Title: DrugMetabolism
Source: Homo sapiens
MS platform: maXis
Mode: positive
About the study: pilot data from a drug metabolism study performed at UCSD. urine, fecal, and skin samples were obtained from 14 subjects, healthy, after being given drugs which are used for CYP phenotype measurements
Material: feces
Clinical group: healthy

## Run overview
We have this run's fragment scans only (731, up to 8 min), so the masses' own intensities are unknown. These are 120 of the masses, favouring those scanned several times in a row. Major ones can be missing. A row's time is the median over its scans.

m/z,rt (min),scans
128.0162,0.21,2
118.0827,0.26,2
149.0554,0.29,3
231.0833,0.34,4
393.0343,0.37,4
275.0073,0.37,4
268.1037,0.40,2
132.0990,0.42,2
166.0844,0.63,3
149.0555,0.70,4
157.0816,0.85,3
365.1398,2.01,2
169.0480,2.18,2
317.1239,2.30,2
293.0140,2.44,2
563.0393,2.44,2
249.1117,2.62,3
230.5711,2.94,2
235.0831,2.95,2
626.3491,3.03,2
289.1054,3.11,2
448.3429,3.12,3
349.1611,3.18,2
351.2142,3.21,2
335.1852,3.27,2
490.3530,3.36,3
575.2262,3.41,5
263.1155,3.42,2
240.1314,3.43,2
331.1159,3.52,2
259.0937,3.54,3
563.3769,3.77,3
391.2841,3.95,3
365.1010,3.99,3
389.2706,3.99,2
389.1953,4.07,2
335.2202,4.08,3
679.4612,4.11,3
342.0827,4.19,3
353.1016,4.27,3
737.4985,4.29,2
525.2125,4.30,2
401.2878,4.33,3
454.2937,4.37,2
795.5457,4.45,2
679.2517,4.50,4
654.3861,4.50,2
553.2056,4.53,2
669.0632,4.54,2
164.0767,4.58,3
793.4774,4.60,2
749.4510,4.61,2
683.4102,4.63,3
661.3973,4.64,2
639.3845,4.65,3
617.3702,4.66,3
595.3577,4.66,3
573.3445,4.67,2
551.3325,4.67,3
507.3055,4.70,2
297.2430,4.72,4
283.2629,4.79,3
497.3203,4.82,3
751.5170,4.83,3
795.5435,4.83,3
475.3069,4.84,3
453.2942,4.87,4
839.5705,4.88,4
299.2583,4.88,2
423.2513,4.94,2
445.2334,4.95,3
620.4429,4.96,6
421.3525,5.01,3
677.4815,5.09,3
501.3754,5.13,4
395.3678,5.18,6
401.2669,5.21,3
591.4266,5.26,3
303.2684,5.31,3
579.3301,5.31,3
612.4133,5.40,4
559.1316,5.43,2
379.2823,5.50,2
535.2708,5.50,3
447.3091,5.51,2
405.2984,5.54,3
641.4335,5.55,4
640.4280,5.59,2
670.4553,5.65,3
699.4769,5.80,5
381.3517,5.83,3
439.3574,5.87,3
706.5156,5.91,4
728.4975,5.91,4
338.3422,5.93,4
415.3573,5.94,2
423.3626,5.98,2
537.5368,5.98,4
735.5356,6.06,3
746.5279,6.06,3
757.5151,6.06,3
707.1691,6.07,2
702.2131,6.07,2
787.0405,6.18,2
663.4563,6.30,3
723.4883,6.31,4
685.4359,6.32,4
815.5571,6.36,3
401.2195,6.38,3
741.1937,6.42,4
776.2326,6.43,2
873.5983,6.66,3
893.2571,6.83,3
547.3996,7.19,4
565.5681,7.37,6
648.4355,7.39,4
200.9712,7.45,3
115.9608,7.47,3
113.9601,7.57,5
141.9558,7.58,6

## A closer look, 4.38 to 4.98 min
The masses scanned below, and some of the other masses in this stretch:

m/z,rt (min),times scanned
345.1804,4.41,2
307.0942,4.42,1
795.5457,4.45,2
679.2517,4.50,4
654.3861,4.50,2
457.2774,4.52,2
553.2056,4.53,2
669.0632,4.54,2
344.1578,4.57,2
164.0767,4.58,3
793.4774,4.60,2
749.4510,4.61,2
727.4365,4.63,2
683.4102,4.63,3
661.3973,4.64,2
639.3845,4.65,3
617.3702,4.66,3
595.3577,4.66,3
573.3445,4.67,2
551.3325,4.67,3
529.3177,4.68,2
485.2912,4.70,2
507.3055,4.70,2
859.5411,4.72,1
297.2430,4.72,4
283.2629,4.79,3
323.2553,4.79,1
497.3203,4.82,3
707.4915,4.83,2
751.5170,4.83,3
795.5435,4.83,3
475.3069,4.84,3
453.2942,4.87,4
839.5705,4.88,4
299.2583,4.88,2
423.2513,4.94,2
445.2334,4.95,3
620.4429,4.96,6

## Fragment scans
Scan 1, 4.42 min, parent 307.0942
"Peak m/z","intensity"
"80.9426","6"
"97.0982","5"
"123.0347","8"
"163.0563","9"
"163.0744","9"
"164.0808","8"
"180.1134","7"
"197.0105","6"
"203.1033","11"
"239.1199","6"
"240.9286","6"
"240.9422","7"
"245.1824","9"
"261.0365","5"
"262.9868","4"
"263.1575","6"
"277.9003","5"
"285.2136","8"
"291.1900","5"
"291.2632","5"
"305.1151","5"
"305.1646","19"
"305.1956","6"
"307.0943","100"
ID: Ion formula probably C17H16NaO4+. This scan alone may not settle the call.

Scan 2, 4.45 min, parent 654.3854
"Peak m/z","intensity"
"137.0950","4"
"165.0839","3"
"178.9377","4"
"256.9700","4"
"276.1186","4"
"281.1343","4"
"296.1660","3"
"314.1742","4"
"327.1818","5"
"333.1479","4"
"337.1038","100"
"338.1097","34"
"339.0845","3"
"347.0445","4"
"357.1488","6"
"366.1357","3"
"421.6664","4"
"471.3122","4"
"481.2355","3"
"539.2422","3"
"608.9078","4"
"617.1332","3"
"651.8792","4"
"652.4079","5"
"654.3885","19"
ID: Ranked ion formulas (unconfirmed): C34H56NO11+ 0.22. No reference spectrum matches.

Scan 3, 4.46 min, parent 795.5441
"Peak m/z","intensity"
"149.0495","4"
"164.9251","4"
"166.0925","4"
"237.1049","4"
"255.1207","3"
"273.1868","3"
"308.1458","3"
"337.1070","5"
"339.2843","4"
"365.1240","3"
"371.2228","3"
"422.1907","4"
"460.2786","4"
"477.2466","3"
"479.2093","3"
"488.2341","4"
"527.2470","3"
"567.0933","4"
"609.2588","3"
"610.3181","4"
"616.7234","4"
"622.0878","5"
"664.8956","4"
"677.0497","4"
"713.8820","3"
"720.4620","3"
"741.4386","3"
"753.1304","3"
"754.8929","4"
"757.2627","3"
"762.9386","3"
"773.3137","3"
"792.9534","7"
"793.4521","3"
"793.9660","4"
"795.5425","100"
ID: Ion formula probably C39H80NaO14+. Another ion of the same compound would help confirm this.

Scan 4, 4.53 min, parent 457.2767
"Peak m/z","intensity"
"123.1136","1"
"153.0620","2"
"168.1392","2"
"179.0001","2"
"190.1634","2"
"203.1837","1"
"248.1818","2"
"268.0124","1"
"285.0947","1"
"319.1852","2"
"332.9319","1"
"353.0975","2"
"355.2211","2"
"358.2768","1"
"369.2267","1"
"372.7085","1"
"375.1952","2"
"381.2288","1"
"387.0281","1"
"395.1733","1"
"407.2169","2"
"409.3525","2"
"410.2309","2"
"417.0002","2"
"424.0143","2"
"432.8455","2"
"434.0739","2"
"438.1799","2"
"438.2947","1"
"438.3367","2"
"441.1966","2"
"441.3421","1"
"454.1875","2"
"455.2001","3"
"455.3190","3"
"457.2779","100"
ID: Ion formula probably C22H42NaO8+. Another ion of the same compound would help confirm this.

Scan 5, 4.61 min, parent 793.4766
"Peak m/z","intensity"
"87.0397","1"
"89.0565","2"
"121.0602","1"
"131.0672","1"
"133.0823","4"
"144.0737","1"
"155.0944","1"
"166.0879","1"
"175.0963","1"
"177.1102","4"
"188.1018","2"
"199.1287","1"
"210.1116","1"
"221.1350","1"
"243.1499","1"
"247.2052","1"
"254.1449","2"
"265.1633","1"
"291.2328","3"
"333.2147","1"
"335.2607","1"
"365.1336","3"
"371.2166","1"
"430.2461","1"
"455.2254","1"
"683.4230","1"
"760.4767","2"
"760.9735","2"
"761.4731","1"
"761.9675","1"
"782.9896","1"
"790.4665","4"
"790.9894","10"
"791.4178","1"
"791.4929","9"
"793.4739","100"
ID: Ion formula probably C36H73O18+.

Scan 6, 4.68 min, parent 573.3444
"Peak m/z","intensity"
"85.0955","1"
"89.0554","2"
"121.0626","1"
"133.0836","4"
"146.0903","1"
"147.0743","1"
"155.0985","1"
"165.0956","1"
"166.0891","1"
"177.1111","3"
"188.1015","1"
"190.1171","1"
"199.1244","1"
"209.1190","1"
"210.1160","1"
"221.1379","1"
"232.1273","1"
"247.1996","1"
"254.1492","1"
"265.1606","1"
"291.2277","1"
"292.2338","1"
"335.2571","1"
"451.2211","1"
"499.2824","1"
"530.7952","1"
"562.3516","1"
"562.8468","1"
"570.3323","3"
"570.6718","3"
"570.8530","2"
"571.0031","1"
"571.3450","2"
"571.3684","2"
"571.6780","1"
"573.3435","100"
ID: Fragments with one fitting formula: 147.0743 C5H11N2O3+, 146.0903 C5H12N3O2+. Formula: undetermined. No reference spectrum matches.

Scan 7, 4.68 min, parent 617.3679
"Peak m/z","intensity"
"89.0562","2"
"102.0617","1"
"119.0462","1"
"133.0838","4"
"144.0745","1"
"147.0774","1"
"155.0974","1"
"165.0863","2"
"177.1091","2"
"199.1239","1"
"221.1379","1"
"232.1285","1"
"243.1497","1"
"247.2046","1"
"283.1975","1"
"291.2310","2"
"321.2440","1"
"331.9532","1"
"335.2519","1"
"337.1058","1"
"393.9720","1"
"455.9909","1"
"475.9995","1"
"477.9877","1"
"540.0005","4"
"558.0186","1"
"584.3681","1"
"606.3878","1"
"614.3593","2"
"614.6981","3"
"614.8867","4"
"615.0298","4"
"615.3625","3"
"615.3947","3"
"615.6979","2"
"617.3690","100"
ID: Ion formula probably C28H57O14+. This scan alone may not settle the call.

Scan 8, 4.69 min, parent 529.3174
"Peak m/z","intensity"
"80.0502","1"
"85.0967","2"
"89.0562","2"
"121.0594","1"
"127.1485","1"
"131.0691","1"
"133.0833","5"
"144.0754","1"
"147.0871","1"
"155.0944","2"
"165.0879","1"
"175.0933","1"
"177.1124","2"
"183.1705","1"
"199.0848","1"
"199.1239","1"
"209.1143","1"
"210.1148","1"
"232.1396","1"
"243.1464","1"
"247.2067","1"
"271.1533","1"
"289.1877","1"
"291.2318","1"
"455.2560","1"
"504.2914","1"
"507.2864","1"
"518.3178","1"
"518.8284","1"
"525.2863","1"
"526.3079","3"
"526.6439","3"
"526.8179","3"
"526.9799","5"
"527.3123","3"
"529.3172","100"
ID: Fragments with one fitting formula: 127.1485 C9H19+, 80.0502 C5H6N+. Formula: undetermined. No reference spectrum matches.

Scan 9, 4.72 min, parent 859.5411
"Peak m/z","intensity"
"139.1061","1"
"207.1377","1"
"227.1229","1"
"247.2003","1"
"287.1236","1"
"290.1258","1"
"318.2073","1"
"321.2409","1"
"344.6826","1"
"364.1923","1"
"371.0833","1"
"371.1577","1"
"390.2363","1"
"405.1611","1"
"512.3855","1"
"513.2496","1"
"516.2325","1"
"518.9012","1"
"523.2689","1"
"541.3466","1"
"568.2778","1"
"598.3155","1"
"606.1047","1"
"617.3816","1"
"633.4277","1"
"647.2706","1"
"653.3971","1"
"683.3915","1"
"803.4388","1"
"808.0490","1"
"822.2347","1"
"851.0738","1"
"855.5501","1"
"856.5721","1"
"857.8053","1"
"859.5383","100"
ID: Ion formula probably C43H80NaO15+. This scan alone may not settle the call.

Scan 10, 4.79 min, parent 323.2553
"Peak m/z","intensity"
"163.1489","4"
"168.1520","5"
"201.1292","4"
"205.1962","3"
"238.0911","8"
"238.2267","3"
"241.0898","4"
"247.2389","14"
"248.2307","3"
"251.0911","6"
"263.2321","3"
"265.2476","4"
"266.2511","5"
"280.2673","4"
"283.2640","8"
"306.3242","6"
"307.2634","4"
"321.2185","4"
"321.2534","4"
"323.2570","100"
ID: Ion formula probably C20H35O3+. This scan alone may not settle the call.

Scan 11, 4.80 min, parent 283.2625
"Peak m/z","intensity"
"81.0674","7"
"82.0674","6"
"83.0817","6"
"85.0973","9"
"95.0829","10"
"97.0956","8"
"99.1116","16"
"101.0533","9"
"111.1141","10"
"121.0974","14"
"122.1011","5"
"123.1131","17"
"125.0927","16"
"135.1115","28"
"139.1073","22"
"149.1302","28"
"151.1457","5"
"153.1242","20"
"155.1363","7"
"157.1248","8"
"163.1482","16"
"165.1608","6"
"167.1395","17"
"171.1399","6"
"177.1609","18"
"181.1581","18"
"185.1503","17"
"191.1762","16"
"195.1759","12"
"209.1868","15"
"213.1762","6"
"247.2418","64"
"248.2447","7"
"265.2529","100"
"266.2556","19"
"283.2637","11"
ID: The ion is C18H35O2+. Some main peaks are unassigned, so the spectrum may be mixed.

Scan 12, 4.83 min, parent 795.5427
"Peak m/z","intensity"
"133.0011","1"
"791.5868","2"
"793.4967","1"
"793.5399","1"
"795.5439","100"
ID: Ion formula probably C39H80NaO14+. Another ion of the same compound would help confirm this.

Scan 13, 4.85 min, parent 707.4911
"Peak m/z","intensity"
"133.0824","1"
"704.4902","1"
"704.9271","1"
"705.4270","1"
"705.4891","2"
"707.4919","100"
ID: Ion formula probably C35H72NaO12+. Another ion of the same compound would help confirm this.

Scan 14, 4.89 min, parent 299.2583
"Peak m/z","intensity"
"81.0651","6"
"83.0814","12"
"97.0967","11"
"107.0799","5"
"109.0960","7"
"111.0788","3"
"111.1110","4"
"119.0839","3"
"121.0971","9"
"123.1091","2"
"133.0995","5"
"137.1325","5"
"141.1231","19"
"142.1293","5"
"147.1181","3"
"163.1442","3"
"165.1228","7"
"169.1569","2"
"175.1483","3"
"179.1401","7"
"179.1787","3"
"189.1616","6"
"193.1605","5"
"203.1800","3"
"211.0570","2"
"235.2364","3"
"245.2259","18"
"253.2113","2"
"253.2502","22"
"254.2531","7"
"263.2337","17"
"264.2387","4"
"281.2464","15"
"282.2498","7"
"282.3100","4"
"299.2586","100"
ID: The ion is C18H35O3+. This scan alone may not settle the call.

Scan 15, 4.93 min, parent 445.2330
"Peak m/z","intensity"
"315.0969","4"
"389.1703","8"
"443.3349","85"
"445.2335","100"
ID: Ion formula probably C20H39NaO7P+.

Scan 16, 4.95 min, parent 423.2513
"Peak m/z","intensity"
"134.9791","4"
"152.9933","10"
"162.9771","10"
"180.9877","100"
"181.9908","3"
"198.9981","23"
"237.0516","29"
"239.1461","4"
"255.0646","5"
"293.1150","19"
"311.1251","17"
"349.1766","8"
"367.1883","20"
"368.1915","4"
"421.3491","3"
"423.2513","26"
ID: Likely dibutyl 2-dibutoxyphosphorylbutanedioate, CCCCOC(=O)CC(C(=O)OCCCC)P(=O)(OCCCC)OCCCC (C20H39O7P, [M+H]+). Estimated probability 0.76.
Peak formulas, by exact mass: 423.2513 C20H40O7P+ (precursor); 367.1883 C16H32O7P+ (C4H8 lost); 349.1766 C16H30O6P+ (C4H10O lost); 311.1251 C12H24O7P+; 293.1150 C12H22O6P+; 237.0516 C8H14O6P+; 198.9981 C4H8O7P+; 180.9877 C4H6O6P+; 162.9771 C4H4O5P+; 152.9933 C3H6O5P+
Ranked candidates for C20H39O7P [M+H]+: dibutyl 2-dibutoxyphosphorylbutanedioate, CCCCOC(=O)CC(C(=O)OCCCC)P(=O)(OCCCC)OCCCC, p=0.76; something else, p=0.24

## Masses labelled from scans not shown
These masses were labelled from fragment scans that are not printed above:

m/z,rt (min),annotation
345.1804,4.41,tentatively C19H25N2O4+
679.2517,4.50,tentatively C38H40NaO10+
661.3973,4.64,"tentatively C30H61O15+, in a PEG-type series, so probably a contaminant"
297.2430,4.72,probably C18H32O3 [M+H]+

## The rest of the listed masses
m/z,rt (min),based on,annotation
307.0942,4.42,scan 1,tentatively C17H16NaO4+
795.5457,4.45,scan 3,tentatively C39H80NaO14+
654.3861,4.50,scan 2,unlabelled
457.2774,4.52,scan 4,tentatively C22H42NaO8+
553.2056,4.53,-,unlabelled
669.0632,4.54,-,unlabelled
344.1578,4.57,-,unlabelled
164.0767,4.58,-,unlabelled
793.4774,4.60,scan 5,"tentatively C36H73O18+, in a PEG-type series, so probably a contaminant"
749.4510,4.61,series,"probably an ethoxylated polymer, in a series with steps of C2H4O"
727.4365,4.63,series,"probably an ethoxylated polymer, in a series with steps of C2H4O"
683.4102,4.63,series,"probably an ethoxylated polymer, in a series with steps of C2H4O"
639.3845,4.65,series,"probably an ethoxylated polymer, in a series with steps of C2H4O"
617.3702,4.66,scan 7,"tentatively C28H57O14+, in a PEG-type series, so probably a contaminant"
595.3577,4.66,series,"probably an ethoxylated polymer, in a series with steps of C2H4O"
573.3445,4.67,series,"probably an ethoxylated polymer, in a series with steps of C2H4O"
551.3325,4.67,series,"probably an ethoxylated polymer, in a series with steps of C2H4O"
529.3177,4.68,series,"probably an ethoxylated polymer, in a series with steps of C2H4O"
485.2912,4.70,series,"probably an ethoxylated polymer, in a series with steps of C2H4O"
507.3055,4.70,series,"probably an ethoxylated polymer, in a series with steps of C2H4O"
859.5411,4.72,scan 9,tentatively C43H80NaO15+
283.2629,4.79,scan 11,probably C18H35O2+ (the spectrum may be mixed)
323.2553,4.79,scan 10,tentatively C20H35O3+
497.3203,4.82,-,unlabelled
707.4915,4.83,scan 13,tentatively C35H72NaO12+
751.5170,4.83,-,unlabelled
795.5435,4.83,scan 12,tentatively C39H80NaO14+
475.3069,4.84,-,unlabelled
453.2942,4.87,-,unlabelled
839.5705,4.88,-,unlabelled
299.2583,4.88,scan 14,probably C18H35O3+
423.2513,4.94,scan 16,"likely dibutyl 2-dibutoxyphosphorylbutanedioate, C20H39O7P [M+H]+, usually a lab contaminant"
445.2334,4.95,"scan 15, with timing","probably [M+Na]+ of the molecule that gives 423.2513 (likely dibutyl 2-dibutoxyphosphorylbutanedioate), usually a lab contaminant"
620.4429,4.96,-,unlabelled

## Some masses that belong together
- At 4.94 min, 2 masses probably come from one molecule, likely dibutyl 2-dibutoxyphosphorylbutanedioate (C20H39O7P), usually a lab contaminant: 423.2513 [M+H]+ and 445.2334 [M+Na]+.